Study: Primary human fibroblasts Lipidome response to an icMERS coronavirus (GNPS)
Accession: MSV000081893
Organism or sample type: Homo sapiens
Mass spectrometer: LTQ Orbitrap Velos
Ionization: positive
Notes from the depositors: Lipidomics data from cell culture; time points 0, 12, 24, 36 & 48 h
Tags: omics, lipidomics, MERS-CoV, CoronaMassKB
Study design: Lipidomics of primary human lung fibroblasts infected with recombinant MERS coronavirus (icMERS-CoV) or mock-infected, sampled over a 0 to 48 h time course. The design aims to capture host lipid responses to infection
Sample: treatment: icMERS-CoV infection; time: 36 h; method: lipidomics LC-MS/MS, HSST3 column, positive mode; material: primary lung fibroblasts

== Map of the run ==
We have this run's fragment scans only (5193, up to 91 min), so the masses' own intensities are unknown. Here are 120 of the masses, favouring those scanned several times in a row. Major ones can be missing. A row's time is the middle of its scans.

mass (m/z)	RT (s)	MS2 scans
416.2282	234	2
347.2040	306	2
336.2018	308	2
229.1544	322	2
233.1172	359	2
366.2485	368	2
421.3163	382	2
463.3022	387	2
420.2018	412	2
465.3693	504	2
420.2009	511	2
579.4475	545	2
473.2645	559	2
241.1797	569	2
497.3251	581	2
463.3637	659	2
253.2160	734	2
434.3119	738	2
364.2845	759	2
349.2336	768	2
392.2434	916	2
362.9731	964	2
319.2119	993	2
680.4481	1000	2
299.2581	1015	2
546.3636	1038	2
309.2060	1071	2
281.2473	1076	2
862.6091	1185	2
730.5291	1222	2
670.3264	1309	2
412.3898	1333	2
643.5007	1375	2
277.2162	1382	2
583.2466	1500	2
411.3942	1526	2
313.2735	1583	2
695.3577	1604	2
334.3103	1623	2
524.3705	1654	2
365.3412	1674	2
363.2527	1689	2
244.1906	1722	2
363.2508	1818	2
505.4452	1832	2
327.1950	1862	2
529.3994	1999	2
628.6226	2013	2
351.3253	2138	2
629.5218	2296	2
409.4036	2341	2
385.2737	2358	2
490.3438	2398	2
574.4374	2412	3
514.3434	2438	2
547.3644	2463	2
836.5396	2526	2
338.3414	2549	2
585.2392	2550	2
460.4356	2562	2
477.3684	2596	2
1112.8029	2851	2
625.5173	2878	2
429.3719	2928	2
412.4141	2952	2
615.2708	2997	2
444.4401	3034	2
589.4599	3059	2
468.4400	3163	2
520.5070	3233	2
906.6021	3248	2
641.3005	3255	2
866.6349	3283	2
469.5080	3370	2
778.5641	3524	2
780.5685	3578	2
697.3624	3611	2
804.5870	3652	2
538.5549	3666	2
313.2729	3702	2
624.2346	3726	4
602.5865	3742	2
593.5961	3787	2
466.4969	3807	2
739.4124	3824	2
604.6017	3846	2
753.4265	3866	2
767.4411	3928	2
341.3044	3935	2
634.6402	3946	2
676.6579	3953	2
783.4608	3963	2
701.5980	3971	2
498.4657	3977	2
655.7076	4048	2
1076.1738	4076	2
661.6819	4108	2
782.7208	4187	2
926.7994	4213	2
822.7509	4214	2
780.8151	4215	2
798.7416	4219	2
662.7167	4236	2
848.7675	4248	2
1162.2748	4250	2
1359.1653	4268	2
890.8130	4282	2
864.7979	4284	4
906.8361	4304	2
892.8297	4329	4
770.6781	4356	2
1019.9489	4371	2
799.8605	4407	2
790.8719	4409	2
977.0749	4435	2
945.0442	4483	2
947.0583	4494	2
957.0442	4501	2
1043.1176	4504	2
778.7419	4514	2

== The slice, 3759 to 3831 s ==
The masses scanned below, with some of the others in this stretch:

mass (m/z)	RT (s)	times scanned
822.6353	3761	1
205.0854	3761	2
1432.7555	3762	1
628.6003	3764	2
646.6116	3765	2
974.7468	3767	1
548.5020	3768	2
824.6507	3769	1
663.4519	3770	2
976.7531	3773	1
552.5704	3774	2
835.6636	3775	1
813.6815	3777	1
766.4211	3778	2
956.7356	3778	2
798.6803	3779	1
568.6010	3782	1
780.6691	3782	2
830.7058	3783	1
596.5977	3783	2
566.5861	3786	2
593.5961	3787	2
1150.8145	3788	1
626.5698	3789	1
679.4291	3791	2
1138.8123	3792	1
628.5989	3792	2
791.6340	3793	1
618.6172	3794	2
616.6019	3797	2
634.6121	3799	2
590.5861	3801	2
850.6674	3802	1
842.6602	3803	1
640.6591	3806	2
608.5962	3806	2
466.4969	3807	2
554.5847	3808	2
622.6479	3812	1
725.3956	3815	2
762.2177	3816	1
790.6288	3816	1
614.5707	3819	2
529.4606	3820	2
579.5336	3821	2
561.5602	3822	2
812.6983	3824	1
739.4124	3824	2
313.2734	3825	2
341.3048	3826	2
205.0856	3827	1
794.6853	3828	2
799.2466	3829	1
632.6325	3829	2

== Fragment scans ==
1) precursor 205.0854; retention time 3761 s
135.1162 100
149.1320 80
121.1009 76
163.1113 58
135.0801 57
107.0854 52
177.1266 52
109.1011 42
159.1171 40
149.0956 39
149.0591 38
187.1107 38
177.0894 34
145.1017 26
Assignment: Ion formula C12H13O3+; adduct and structure open. A better scan would help confirm this.

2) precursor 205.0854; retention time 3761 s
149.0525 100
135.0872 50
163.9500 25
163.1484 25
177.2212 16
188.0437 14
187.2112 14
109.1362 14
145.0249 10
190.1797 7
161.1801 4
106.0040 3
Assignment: Ion formula C12H13O3+; adduct and structure open. A better scan would help confirm this. Some main peaks are unassigned, so the spectrum may be mixed.

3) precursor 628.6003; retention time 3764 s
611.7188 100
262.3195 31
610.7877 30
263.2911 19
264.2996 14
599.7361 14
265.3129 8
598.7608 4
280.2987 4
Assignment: Ion formula C42H78NO2+; adduct and structure open. A better scan would help confirm this. Some main peaks are unassigned, so the spectrum may be mixed.

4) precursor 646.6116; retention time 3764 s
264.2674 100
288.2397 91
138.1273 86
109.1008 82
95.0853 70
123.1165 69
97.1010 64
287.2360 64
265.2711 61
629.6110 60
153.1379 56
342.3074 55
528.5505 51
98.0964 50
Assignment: Ion formula probably C42H80NO3+. Confidence 0.66.
Annotated peaks: 95.0853: C7H11+; 97.1010: C7H13+; 109.1008: C8H13+; 123.1165: C9H15+; 264.2674: C18H34N+; 287.2360: C20H31O+; 528.5505: C37H70N+; 629.6110: C42H79NO2+•

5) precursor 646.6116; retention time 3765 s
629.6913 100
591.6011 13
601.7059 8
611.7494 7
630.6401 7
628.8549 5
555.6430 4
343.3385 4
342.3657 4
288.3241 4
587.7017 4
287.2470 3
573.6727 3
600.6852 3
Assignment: Ion formula probably C42H80NO3+. A better scan would help confirm this. Some main peaks are unassigned, so the spectrum may be mixed.

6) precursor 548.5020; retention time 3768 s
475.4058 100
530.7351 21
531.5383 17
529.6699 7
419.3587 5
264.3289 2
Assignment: Ion formula probably C35H66NO3+. A better scan would help confirm this.

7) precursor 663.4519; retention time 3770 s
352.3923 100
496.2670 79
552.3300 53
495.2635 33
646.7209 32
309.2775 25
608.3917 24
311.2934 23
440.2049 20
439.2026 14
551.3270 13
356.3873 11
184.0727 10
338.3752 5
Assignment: Ion formula C42H64O4P+; adduct and structure open. Some main peaks are unassigned, so the spectrum may be mixed.

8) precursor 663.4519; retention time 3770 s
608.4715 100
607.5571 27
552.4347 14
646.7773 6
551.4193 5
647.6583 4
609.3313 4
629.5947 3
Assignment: Ion formula C42H64O4P+; adduct and structure open. A better scan would help confirm this. Some main peaks are unassigned, so the spectrum may be mixed.

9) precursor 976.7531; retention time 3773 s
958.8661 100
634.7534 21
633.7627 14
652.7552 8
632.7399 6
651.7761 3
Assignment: Ion formula probably C54H104NO13+. What was isolated is the M+2 isotope of that ion.

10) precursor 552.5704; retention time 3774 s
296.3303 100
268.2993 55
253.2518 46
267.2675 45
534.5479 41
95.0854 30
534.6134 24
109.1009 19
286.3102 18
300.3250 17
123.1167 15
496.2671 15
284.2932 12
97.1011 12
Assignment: Likely formula C36H73NO2 ([M+H]+, ion C36H74NO2+). Confidence 0.74.
Ranked candidates for C36H73NO2 [M+H]+: N-(1-hydroxyoctadecan-2-yl)octadecanamide, CCCCCCCCCCCCCCCCCC(=O)NC(CO)CCCCCCCCCCCCCCCC: 0.06; N-hydroxy-N-octadecyloctadecanamide, CCCCCCCCCCCCCCCCCCN(O)C(=O)CCCCCCCCCCCCCCCCC: 0.05; something else: 0.89
Annotated peaks: 95.0854: C7H11+; 97.1011: C7H13+; 109.1009: C8H13+; 123.1167: C9H15+; 253.2518: C17H33O+; 267.2675: C18H35O+; 268.2993: C18H38N+; 284.2932: C18H38NO+; 286.3102: C18H40NO+; 296.3303: C20H42N+; 300.3250: C19H42NO+

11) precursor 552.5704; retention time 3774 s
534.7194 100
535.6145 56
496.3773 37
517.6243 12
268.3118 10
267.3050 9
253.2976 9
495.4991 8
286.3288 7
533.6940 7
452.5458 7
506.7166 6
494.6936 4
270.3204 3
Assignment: Ion formula probably C36H74NO2+. A better scan would help confirm this.

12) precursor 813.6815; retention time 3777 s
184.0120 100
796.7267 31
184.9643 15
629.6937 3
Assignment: A weak lead: SM 42:2;O2, C47H93N2O6P, [M+H]+. A better scan would help confirm this. Confidence 0.67.

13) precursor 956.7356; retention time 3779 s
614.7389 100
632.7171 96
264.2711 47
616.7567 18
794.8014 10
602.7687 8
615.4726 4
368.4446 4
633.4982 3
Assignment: Ion formula C54H102NO12+; adduct and structure open. A better scan would help confirm this.

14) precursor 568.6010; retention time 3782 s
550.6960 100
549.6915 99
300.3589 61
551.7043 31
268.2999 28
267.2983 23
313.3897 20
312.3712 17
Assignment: Ion formula probably C37H78NO2+.

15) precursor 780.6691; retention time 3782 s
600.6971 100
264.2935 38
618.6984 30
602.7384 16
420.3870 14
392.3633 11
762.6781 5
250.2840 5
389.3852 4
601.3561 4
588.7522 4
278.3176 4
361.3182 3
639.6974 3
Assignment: Ion formula C47H90NO7+; adduct and structure open. A better scan would help confirm this. Some main peaks are unassigned, so the spectrum may be mixed.

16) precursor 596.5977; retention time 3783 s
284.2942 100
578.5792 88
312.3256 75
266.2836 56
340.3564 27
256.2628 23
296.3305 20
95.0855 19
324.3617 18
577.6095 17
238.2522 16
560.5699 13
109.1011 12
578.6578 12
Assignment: Likely formula C38H77NO3 ([M+H]+, ion C38H78NO3+). Confidence 0.94. Likely class: Sphingolipids.
Annotated peaks: 95.0855: C7H11+; 109.1011: C8H13+; 238.2522: C16H32N+; 256.2628: C16H34NO+; 266.2836: C18H36N+; 284.2942: C18H38NO+; 296.3305: C20H42N+; 312.3256: C20H42NO+; 324.3617: C22H46N+; 340.3564: C22H46NO+

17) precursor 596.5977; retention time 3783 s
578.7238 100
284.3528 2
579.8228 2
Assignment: Ion formula C38H78NO3+; adduct and structure open. A better scan would help confirm this. Some main peaks are unassigned, so the spectrum may be mixed.

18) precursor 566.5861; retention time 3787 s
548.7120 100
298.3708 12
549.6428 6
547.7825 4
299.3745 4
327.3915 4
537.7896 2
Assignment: Reads as inorganic or metal-containing ion. A better scan would help confirm this. Confidence 0.63.

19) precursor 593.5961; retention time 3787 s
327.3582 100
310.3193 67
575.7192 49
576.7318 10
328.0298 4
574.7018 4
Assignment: Ion formula C38H77N2O2+; adduct and structure open. A better scan would help confirm this. Some main peaks are unassigned, so the spectrum may be mixed.

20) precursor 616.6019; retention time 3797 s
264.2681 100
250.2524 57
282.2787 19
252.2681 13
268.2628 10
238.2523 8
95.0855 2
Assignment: Ion formula C41H78NO2+; adduct and structure open. Confidence 0.99. Likely class: Sphingolipids.
Annotated peaks: 238.2523: C16H32N+; 250.2524: C17H32N+; 252.2681: C17H34N+; 264.2681: C18H34N+; 268.2628: C17H34NO+; 282.2787: C18H36NO+

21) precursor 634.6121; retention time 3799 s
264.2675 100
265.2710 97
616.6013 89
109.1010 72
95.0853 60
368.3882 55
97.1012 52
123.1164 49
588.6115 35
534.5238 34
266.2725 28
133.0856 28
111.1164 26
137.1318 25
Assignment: ceramide; Cer 18:1;O2/23:1; C41H79NO3; [M+H]+. Double-bond positions are not determined.
Annotated peaks: 95.0853: C7H11+; 97.1012: C7H13+; 109.1010: C8H13+; 111.1164: C8H15+; 123.1164: C9H15+; 137.1318: C10H17+; 264.2675: C18H34N+; 368.3882: C24H50NO+; 534.5238: C35H68NO2+; 616.6013: C41H78NO2+ loss of H2O

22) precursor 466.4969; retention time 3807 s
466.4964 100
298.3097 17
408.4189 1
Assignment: Ion formula C31H64NO+; adduct and structure open. Confidence 0.95.
Annotated peaks: 298.3097: C19H40NO+; 408.4189: C27H54NO+ loss of C4H10; 466.4964: C31H64NO+ (precursor)

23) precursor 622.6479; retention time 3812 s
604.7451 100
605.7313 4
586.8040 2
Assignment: Ion formula probably C41H84NO2+.

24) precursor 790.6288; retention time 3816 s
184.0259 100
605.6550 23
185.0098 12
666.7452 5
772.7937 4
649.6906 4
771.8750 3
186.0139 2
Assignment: Ion formula C44H89NO8P+; adduct and structure open. A better scan would help confirm this. Some main peaks are unassigned, so the spectrum may be mixed.

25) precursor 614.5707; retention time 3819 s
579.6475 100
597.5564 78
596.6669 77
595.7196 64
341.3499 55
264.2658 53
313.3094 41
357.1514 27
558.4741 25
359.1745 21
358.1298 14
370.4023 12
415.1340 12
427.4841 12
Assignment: Ion formula probably C37H76NO5+.

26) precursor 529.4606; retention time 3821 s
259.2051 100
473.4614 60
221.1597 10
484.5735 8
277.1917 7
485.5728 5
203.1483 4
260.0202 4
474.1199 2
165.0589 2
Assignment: [M+H]+ of C35H60O3; a weak lead is CCCCCCCCCCCCCCCCCCOC(=O)C=Cc1cc(C(C)(C)C)c(O)c(C(C)(C)C)c1 or something close to it. A better scan would help confirm this. Confidence 0.64.
Annotated peaks: 259.2051: C18H27O+

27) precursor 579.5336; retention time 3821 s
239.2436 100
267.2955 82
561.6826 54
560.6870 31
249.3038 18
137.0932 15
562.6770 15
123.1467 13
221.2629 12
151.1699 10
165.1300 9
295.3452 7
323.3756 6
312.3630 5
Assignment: Ion formula C37H71O4+; adduct and structure open. A better scan would help confirm this.

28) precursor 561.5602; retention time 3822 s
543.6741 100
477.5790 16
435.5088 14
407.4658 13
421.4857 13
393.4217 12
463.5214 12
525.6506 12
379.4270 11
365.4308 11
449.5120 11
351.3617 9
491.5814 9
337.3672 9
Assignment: Ion formula probably C38H73O2+. A better scan would help confirm this. Some main peaks are unassigned, so the spectrum may be mixed.

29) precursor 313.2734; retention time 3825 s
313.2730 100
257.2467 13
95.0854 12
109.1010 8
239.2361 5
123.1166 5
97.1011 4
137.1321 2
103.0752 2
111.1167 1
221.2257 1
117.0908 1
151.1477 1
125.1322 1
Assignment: Probably MG 16:0, C19H38O4, as [M+H-H2O]+. Confidence 0.74.
Annotated peaks: 95.0854: C7H11+; 97.1011: C7H13+; 103.0752: C5H11O2+; 109.1010: C8H13+; 111.1167: C8H15+; 117.0908: C6H13O2+; 123.1166: C9H15+; 125.1322: C9H17+; 137.1321: C10H17+; 151.1477: C11H19+; 221.2257: C16H29+ loss of C3H8O3; 239.2361: C16H31O+ loss of C3H6O2; 257.2467: C16H33O2+ loss of C3H4O; 313.2730: C19H37O3+ (precursor)

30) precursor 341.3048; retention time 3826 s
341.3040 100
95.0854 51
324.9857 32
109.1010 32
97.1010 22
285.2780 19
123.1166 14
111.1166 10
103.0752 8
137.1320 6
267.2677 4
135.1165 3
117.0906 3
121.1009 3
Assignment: Probably MG 18:0, C21H42O4, as [M+H-H2O]+. Confidence 0.81.
Annotated peaks: 95.0854: C7H11+; 97.1010: C7H13+; 103.0752: C5H11O2+; 109.1010: C8H13+; 111.1166: C8H15+; 117.0906: C6H13O2+; 121.1009: C9H13+; 123.1166: C9H15+; 135.1165: C10H15+; 137.1320: C10H17+; 267.2677: C18H35O+ loss of C3H6O2; 285.2780: C18H37O2+ loss of C3H4O; 341.3040: C21H41O3+ (precursor)

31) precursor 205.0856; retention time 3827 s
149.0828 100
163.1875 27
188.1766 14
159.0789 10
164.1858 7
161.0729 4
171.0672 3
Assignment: Ion formula probably C12H13O3+. A better scan would help confirm this. Some main peaks are unassigned, so the spectrum may be mixed.

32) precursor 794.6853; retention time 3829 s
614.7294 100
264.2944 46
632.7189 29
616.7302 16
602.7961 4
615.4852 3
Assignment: Ion formula C48H92NO7+; adduct and structure open. A better scan would help confirm this. Some main peaks are unassigned, so the spectrum may be mixed.

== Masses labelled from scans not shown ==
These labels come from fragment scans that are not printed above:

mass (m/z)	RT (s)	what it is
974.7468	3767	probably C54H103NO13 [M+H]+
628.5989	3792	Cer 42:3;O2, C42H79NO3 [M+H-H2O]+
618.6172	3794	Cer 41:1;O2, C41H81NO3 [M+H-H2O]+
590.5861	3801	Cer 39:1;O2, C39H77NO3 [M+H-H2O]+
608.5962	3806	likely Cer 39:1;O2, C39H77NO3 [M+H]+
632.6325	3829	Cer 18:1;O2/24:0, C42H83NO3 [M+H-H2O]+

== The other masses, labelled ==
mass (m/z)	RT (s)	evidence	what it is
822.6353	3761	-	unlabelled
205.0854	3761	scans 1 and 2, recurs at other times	probably C12H13O3+ (perhaps background, or a peak's tail)
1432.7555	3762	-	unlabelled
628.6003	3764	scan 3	probably C42H78NO2+ (the spectrum may be mixed)
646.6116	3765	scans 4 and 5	tentatively C42H80NO3+
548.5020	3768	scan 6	tentatively C35H66NO3+
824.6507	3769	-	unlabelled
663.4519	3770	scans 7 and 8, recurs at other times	probably C42H64O4P+ (the spectrum may be mixed) (perhaps background, or a peak's tail)
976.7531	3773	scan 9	perhaps an isotope peak of C54H104NO13+
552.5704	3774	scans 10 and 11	probably C36H73NO2 [M+H]+
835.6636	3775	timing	probably [M+Na]+ of the molecule that gives 813.6815 (tentatively SM 42:2;O2)
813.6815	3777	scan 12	tentatively SM 42:2;O2, C47H93N2O6P [M+H]+
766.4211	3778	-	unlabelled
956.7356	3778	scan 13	probably C54H102NO12+
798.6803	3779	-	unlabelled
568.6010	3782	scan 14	tentatively C37H78NO2+
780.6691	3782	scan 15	probably C47H90NO7+ (the spectrum may be mixed)
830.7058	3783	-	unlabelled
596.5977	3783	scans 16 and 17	probably C38H77NO3 [M+H]+
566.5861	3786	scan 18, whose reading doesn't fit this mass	unlabelled
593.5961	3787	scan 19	probably C38H77N2O2+ (the spectrum may be mixed)
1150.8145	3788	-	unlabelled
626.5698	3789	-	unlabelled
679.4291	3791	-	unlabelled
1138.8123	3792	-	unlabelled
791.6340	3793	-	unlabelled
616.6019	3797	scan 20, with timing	probably [M+H-H2O]+ of the molecule that gives 634.6121 (Cer 18:1;O2/23:1)
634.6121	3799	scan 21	Cer 18:1;O2/23:1, C41H79NO3 [M+H]+
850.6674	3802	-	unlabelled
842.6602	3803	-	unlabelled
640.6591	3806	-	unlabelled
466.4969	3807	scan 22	C31H64NO+
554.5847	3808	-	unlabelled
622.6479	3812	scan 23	tentatively C41H84NO2+
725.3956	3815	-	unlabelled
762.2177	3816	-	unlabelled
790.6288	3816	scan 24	probably C44H89NO8P+ (the spectrum may be mixed)
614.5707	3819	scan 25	tentatively C37H76NO5+
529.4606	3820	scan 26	tentatively CCCCCCCCCCCCCCCCCCOC(=O)C=Cc1cc(C(C)(C)C)c(O)c(C(C)(C)C)c1 or an isomer, C35H60O3 [M+H]+, usually a lab contaminant
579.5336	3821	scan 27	probably C37H71O4+
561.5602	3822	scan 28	tentatively C38H73O2+ (the spectrum may be mixed)
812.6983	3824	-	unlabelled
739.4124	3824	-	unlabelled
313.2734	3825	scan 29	likely MG 16:0, C19H38O4 [M+H-H2O]+
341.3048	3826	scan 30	likely MG 18:0, C21H42O4 [M+H-H2O]+
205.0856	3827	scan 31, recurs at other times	tentatively C12H13O3+ (the spectrum may be mixed) (perhaps background, or a peak's tail)
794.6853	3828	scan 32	probably C48H92NO7+ (the spectrum may be mixed)
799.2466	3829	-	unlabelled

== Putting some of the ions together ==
- At 3777 s, 2 masses probably come from one molecule, tentatively SM 42:2;O2 (C47H93N2O6P): 813.6815 [M+H]+ and 835.6636 [M+Na]+.
- At 3799 s, 2 masses probably come from one molecule, Cer 18:1;O2/23:1 (C41H79NO3): 634.6121 [M+H]+ and 616.6019 [M+H-H2O]+.